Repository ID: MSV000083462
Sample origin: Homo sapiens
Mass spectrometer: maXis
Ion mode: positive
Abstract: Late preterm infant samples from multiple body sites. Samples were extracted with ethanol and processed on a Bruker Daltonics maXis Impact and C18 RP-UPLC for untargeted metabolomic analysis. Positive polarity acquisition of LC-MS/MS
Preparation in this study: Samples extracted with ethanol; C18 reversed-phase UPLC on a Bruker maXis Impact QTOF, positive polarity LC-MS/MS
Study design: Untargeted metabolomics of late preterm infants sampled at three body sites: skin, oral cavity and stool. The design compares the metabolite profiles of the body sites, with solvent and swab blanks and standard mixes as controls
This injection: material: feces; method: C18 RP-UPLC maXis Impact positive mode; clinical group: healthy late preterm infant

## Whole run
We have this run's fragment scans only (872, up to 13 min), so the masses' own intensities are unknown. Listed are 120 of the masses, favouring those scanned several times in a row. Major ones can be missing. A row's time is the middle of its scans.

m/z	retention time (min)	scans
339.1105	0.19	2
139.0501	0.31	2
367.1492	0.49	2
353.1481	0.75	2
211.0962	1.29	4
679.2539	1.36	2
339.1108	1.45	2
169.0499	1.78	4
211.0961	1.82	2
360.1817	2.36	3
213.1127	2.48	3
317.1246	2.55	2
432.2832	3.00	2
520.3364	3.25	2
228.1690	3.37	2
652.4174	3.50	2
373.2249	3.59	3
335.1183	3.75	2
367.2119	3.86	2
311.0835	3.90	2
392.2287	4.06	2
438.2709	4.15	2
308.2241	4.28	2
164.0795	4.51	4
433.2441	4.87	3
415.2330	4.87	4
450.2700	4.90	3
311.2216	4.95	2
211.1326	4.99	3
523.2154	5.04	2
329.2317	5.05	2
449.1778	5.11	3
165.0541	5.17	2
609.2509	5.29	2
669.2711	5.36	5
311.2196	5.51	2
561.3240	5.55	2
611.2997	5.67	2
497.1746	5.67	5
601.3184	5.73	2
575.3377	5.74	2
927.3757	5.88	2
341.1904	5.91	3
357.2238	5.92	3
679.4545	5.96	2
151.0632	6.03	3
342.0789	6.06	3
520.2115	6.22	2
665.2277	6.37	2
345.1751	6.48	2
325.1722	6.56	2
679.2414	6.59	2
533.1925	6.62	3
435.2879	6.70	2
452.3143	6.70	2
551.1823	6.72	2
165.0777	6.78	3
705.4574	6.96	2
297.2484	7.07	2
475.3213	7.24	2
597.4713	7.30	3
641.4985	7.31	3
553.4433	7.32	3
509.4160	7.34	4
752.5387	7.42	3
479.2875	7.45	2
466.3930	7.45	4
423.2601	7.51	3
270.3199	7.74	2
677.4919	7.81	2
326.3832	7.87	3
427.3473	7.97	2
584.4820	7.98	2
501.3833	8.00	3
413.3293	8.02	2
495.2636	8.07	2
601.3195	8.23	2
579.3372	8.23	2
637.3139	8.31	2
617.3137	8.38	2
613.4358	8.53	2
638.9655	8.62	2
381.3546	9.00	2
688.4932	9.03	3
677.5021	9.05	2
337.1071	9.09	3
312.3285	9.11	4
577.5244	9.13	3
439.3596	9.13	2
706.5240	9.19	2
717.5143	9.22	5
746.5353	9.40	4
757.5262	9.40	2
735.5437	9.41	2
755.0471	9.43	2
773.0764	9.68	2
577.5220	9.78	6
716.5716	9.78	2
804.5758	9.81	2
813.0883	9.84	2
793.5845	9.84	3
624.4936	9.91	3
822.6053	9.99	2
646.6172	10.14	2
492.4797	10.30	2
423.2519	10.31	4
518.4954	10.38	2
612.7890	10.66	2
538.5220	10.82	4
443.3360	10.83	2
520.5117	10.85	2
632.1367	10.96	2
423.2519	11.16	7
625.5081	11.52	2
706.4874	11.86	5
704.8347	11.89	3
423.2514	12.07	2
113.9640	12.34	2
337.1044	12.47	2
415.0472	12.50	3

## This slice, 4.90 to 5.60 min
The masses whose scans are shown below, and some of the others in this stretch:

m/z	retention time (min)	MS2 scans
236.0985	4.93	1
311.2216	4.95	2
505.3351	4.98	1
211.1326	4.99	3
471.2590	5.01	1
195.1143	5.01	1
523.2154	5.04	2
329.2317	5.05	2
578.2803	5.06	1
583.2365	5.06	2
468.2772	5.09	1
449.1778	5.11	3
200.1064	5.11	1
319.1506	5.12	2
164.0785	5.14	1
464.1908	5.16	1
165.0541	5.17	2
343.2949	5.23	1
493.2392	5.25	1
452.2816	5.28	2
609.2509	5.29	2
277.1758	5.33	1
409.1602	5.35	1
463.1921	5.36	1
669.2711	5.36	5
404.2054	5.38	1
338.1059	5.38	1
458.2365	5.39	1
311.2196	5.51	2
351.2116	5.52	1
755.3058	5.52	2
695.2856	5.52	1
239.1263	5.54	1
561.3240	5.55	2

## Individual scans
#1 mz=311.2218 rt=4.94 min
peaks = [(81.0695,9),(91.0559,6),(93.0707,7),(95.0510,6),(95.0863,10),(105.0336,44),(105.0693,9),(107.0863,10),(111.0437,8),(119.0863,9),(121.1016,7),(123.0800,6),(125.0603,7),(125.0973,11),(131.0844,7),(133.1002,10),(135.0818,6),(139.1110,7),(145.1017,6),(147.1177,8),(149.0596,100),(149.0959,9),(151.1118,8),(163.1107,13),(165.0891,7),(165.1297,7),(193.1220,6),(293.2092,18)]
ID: C18H31O4+; most likely C18H30O4 as [M+H]+. No structure assigned. Confidence 0.84.
Peak formulas, by exact mass:
  293.2092 = C18H29O3+ (loss of H2O)
  193.1220 = C12H17O2+
  165.1297 = C11H17O+
  163.1107 = C11H15O+
  151.1118 = C10H15O+
  149.0959 = C10H13O+
  149.0596 = C9H9O2+
  147.1177 = C11H15+
  145.1017 = C11H13+
  139.1110 = C9H15O+
  135.0818 = C9H11O+
  133.1002 = C10H13+
  131.0844 = C10H11+
  125.0973 = C8H13O+
  125.0603 = C7H9O2+
  123.0800 = C8H11O+
  121.1016 = C9H13+
  119.0863 = C9H11+
  111.0437 = C6H7O2+
  107.0863 = C8H11+
  105.0693 = C8H9+
  105.0336 = C7H5O+
  95.0863 = C7H11+
  95.0510 = C6H7O+
  93.0707 = C7H9+
  91.0559 = C7H7+
  81.0695 = C6H9+

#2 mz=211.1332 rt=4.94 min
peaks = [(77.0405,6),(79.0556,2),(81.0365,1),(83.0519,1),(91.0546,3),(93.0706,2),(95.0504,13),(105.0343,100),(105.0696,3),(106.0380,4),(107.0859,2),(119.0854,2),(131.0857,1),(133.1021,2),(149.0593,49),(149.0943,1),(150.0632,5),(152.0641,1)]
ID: C12H19O3+; most likely C12H18O3 as [M+H]+. No structure assigned. Confidence 0.85.
Peak formulas, by exact mass:
  149.0593 = C9H9O2+
  105.0343 = C7H5O+
  95.0504 = C6H7O+
  77.0405 = C6H5+

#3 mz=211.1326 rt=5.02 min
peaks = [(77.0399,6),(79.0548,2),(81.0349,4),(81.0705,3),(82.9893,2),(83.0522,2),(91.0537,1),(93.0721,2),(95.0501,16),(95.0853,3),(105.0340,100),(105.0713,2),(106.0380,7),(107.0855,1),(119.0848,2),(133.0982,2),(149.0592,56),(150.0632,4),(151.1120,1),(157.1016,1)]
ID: C12H19O3+; most likely C12H18O3 as [M+H]+. No structure assigned. This scan alone may not settle the call. Confidence 0.72.
Peak formulas, by exact mass:
  149.0592 = C9H9O2+
  105.0340 = C7H5O+
  95.0501 = C6H7O+
  77.0399 = C6H5+

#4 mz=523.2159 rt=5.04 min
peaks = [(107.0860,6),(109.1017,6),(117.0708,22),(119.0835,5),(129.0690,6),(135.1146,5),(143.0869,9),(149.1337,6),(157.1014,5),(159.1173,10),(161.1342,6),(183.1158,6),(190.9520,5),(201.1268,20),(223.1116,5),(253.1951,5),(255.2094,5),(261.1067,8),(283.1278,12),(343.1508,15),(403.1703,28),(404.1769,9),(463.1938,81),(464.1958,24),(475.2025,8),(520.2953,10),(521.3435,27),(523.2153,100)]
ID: C24H36NaO11+; most likely C24H36O11 as [M+Na]+. No structure assigned. Confidence 0.87.
Peak formulas, by exact mass:
  523.2153 = C24H36NaO11+ precursor
  463.1938 = C22H32NaO9+ (loss of C2H4O2)
  403.1703 = C20H28NaO7+
  343.1508 = C18H24NaO5+
  161.1342 = C12H17+
  159.1173 = C12H15+
  157.1014 = C12H13+
  149.1337 = C11H17+
  143.0869 = C11H11+
  117.0708 = C9H9+
  109.1017 = C8H13+
  107.0860 = C8H11+

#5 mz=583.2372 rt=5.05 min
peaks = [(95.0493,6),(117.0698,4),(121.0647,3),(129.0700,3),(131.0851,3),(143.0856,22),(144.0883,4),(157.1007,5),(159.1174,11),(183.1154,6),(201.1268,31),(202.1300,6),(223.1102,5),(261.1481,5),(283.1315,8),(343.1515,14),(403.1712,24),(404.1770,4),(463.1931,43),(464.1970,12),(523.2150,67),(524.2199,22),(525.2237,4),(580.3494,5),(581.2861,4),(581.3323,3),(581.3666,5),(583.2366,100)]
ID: Best ion formula, uncertain: C26H40NaO13+. Confidence 0.58.
Peak formulas, by exact mass:
  583.2366 = C26H40NaO13+ precursor
  523.2150 = C24H36NaO11+ (loss of C2H4O2)
  403.1712 = C20H28NaO7+
  343.1515 = C18H24NaO5+
  159.1174 = C12H15+
  143.0856 = C11H11+
  129.0700 = C10H9+
  117.0698 = C9H9+
  95.0493 = C6H7O+

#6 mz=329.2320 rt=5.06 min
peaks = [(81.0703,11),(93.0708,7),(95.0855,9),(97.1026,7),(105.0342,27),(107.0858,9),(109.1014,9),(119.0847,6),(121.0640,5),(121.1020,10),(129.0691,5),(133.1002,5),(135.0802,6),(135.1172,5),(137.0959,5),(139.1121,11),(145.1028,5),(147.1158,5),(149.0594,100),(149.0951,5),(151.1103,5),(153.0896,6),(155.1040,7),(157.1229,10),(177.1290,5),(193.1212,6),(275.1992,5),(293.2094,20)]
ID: C18H33O5+; most likely C18H32O5 as [M+H]+. No structure assigned. Confidence 0.79.
Peak formulas, by exact mass:
  293.2094 = C18H29O3+ (loss of 2 H2O)
  275.1992 = C18H27O2+ (loss of 3 H2O)
  177.1290 = C12H17O+
  157.1229 = C9H17O2+
  153.0896 = C9H13O2+
  149.0951 = C10H13O+
  149.0594 = C9H9O2+
  147.1158 = C11H15+
  145.1028 = C11H13+
  139.1121 = C9H15O+
  137.0959 = C9H13O+
  135.1172 = C10H15+
  135.0802 = C9H11O+
  133.1002 = C10H13+
  129.0691 = C10H9+
  121.1020 = C9H13+
  121.0640 = C8H9O+
  119.0847 = C9H11+
  109.1014 = C8H13+
  107.0858 = C8H11+
  105.0342 = C7H5O+
  97.1026 = C7H13+
  95.0855 = C7H11+
  93.0708 = C7H9+
  81.0703 = C6H9+

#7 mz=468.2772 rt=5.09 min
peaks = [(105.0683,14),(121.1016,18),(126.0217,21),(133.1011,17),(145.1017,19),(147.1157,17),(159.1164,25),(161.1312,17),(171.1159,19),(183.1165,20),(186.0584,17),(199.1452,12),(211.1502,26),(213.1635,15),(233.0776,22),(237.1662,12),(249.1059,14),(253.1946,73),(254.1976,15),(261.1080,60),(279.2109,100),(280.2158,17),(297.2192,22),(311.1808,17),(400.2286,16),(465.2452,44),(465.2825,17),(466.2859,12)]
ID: Ranked ion formulas (unconfirmed): C21H43NO8P+, score 0.08.

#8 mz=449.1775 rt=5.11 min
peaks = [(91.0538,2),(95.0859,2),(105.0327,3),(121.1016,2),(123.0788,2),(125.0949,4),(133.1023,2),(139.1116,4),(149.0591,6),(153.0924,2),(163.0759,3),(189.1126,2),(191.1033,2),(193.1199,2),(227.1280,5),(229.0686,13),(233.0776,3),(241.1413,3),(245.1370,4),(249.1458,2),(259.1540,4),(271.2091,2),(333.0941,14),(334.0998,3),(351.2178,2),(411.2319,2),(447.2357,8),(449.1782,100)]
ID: Best ion formula, uncertain: C21H30NaO9+. This scan alone may not settle the call. Confidence 0.87.
Peak formulas, by exact mass:
  449.1782 = C21H30NaO9+ precursor
  333.0941 = C15H18NaO7+
  249.1458 = C13H22NaO3+
  233.0776 = C11H14NaO4+
  229.0686 = C8H14NaO6+
  193.1199 = C10H18NaO2+
  191.1033 = C10H16NaO2+
  189.1126 = C9H17O4+
  163.0759 = C10H11O2+
  153.0924 = C9H13O2+
  133.1023 = C10H13+
  123.0788 = C6H12NaO+
  121.1016 = C9H13+
  95.0859 = C7H11+

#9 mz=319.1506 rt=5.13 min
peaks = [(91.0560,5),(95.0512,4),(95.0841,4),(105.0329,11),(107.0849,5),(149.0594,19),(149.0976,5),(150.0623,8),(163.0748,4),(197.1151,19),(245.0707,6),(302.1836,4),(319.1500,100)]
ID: C16H24NaO5+; most likely C16H24O5 as [M+Na]+. No structure assigned. Confidence 0.82. Class: Benzene and substituted derivatives. This scan alone may not settle the call.
Chance of each structure for C16H24O5 [M+Na]+:
  0.11 2-[2-(2-propoxyethoxy)ethoxy]ethyl benzoate, CCCOCCOCCOCCOC(=O)c1ccccc1 (in silico)
  0.10 2-[2-(2-propan-2-yloxyethoxy)ethoxy]ethyl benzoate, CC(C)OCCOCCOCCOC(=O)c1ccccc1
  0.79 other
Peak formulas, by exact mass:
  319.1500 = C16H24NaO5+ precursor
  197.1151 = C9H18NaO3+
  149.0976 = C10H13O+
  95.0512 = C6H7O+
  91.0560 = C7H7+

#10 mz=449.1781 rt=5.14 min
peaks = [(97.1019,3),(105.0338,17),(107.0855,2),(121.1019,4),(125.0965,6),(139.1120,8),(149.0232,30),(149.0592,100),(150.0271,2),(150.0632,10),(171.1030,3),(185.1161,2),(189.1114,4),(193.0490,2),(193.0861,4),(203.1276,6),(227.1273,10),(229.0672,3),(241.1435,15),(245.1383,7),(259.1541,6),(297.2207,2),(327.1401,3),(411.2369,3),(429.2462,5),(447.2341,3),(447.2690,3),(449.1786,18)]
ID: Best ion formula, uncertain: C21H30NaO9+. This scan alone may not settle the call. Confidence 0.84.
Peak formulas, by exact mass:
  449.1786 = C21H30NaO9+ precursor
  203.1276 = C10H19O4+
  139.1120 = C9H15O+
  125.0965 = C8H13O+
  121.1019 = C9H13+
  105.0338 = C7H5O+

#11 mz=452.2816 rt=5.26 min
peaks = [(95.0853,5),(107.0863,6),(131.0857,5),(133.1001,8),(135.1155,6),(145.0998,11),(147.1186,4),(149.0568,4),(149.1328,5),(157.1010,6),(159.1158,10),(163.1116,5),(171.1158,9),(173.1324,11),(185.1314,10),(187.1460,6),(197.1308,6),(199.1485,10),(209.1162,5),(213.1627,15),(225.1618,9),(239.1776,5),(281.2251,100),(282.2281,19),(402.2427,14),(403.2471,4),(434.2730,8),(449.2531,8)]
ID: Best ion formula, uncertain: C28H38NO4+. Confidence 0.53.
Peak formulas, by exact mass:
  434.2730 = C28H36NO3+ (loss of H2O)
  402.2427 = C27H32NO2+
  281.2251 = C21H29+
  239.1776 = C18H23+
  225.1618 = C17H21+
  213.1627 = C16H21+
  209.1162 = C12H17O3+
  199.1485 = C15H19+
  197.1308 = C15H17+
  185.1314 = C14H17+
  173.1324 = C13H17+
  171.1158 = C13H15+
  163.1116 = C11H15O+
  159.1158 = C12H15+
  157.1010 = C12H13+
  149.1328 = C11H17+
  147.1186 = C11H15+
  145.0998 = C11H13+
  135.1155 = C10H15+
  133.1001 = C10H13+
  131.0857 = C10H11+
  107.0863 = C8H11+
  95.0853 = C7H11+

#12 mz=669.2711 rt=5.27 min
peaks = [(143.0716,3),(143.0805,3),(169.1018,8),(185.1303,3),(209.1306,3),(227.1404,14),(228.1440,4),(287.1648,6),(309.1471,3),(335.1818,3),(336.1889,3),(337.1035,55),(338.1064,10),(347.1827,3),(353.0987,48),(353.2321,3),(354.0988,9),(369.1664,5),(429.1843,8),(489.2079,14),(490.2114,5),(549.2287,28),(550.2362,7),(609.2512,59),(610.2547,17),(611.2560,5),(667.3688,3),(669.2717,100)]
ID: Best ion formula, uncertain: C30H46NaO15+. Confidence 0.69.
Peak formulas, by exact mass:
  669.2717 = C30H46NaO15+ precursor
  609.2512 = C28H42NaO13+ (loss of C2H4O2)
  489.2079 = C24H34NaO9+
  369.1664 = C20H26NaO5+
  227.1404 = C14H20NaO+
  169.1018 = C13H13+
  143.0716 = C7H11O3+

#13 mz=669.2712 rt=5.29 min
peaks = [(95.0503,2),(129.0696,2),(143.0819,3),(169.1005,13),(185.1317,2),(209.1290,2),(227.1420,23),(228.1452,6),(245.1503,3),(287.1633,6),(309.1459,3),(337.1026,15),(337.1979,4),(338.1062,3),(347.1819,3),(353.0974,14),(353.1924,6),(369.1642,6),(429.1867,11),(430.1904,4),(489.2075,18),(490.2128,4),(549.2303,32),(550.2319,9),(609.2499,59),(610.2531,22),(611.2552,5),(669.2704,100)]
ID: Best ion formula, uncertain: C30H46NaO15+. This scan alone may not settle the call. Confidence 0.69.
Peak formulas, by exact mass:
  669.2704 = C30H46NaO15+ precursor
  609.2499 = C28H42NaO13+ (loss of C2H4O2)
  489.2075 = C24H34NaO9+
  429.1867 = C22H30NaO7+
  369.1642 = C20H26NaO5+
  245.1503 = C14H22NaO2+

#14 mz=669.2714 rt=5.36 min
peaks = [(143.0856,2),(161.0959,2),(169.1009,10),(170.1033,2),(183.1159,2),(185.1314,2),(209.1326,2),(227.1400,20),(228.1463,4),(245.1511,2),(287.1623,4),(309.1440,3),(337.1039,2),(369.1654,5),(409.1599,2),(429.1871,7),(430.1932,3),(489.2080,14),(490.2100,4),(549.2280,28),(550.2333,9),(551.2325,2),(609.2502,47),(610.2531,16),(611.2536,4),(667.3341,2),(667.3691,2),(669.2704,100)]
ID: Best ion formula, uncertain: C30H46NaO15+. This scan alone may not settle the call. Confidence 0.72.
Peak formulas, by exact mass:
  669.2704 = C30H46NaO15+ precursor
  609.2502 = C28H42NaO13+ (loss of C2H4O2)
  549.2280 = C26H38NaO11+
  489.2080 = C24H34NaO9+
  429.1871 = C22H30NaO7+
  409.1599 = C13H29O14+
  369.1654 = C20H26NaO5+
  309.1440 = C18H22NaO3+
  245.1511 = C14H22NaO2+
  227.1400 = C14H20NaO+

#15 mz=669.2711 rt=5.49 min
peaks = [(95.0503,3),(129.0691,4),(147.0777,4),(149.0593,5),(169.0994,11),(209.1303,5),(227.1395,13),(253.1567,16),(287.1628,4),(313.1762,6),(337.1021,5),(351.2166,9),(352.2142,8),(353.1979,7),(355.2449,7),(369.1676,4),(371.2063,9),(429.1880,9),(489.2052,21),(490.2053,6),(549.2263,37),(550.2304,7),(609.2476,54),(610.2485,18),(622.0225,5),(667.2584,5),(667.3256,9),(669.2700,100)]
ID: Best ion formula, uncertain: C30H46NaO15+. This scan alone may not settle the call. Confidence 0.73.
Peak formulas, by exact mass:
  669.2700 = C30H46NaO15+ precursor
  609.2476 = C28H42NaO13+ (loss of C2H4O2)
  549.2263 = C26H38NaO11+
  489.2052 = C24H34NaO9+
  429.1880 = C22H30NaO7+
  369.1676 = C20H26NaO5+
  313.1762 = C18H26NaO3+
  227.1395 = C14H20NaO+
  147.0777 = C8H12NaO+
  95.0503 = C6H7O+

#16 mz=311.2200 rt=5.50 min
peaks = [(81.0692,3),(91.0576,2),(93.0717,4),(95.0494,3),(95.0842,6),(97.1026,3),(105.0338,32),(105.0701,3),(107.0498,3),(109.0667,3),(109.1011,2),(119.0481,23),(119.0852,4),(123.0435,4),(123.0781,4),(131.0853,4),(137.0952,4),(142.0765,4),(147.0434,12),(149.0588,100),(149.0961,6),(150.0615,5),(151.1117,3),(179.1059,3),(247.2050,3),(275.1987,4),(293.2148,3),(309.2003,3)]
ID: The ion is C18H31O4+. This scan alone may not settle the call. Confidence 0.94.
Peak formulas, by exact mass:
  275.1987 = C18H27O2+ (loss of 2 H2O)
  149.0961 = C10H13O+
  149.0588 = C9H9O2+
  147.0434 = C9H7O2+
  137.0952 = C9H13O+
  131.0853 = C10H11+
  119.0481 = C8H7O+
  105.0338 = C7H5O+
  95.0842 = C7H11+
  93.0717 = C7H9+

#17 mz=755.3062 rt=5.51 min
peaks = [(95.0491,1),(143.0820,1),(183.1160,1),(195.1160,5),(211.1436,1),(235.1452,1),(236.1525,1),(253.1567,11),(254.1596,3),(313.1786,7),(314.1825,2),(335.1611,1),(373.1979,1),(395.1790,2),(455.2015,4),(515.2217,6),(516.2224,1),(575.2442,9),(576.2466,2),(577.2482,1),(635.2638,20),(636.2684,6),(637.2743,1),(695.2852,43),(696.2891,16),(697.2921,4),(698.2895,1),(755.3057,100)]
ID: Losses from the precursor: C2H4O2 to 695.2852, C6H12O6 to 575.2442. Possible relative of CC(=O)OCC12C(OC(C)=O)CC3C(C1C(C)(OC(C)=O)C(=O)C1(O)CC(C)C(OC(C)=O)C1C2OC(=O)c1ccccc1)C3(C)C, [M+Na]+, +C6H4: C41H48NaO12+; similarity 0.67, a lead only.

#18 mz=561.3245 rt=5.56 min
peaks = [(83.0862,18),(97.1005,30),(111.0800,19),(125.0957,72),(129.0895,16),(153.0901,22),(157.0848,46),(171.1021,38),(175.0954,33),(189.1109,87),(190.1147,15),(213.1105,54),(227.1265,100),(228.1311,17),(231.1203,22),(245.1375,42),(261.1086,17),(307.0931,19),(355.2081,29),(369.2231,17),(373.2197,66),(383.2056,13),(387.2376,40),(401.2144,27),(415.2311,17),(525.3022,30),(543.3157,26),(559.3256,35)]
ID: Best ion formula, uncertain: C28H49O11+.
Peak formulas, by exact mass:
  543.3157 = C28H47O10+ (loss of H2O)
  525.3022 = C28H45O9+ (loss of 2 H2O)
  415.2311 = C21H35O8+
  401.2144 = C20H33O8+
  387.2376 = C20H35O7+
  383.2056 = C20H31O7+
  373.2197 = C19H33O7+
  245.1375 = C12H21O5+
  231.1203 = C18H15+
  227.1265 = C12H19O4+
  213.1105 = C11H17O4+
  189.1109 = C9H17O4+
  175.0954 = C8H15O4+
  171.1021 = C9H15O3+
  157.0848 = C8H13O3+
  153.0901 = C9H13O2+
  125.0957 = C8H13O+
  111.0800 = C7H11O+
  97.1005 = C7H13+
  83.0862 = C6H11+

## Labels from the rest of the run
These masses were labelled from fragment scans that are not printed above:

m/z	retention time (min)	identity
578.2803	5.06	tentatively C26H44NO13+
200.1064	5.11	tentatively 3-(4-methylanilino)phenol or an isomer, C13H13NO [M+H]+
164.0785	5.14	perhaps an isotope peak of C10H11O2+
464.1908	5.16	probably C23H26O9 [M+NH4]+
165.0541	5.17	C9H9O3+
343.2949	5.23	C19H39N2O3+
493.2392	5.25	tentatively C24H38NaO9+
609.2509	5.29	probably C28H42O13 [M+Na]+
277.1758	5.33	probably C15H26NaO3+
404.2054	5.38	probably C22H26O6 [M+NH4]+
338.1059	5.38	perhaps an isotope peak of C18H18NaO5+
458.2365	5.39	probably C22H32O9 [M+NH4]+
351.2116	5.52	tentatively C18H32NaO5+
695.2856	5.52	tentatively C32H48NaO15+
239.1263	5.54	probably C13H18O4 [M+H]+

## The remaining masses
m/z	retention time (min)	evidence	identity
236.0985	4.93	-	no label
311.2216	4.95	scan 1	probably C18H30O4 [M+H]+
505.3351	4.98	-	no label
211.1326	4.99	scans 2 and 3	probably C12H18O3 [M+H]+
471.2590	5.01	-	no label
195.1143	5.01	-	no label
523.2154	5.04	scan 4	probably C24H36O11 [M+Na]+
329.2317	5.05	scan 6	probably C18H32O5 [M+H]+
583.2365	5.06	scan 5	tentatively C26H40NaO13+
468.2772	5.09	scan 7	no label
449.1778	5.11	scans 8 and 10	tentatively C21H30NaO9+
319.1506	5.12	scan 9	probably C16H24O5 [M+Na]+
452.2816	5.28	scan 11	tentatively C28H38NO4+
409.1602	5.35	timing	probably [M+Na]+ of the molecule that gives 404.2054 (C22H26O6)
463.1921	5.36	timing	probably [M+Na]+ of the molecule that gives 458.2365 (C22H32O9)
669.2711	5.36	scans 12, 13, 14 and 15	tentatively C30H46NaO15+
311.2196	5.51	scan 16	probably C18H31O4+
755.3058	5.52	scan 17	no label
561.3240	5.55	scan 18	tentatively C28H49O11+

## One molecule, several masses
- At 5.38 min, 2 masses probably come from one molecule, C22H26O6: 404.2054 [M+NH4]+ and 409.1602 [M+Na]+.
- At 5.39 min, 2 masses probably come from one molecule, C22H32O9: 458.2365 [M+NH4]+ and 463.1921 [M+Na]+.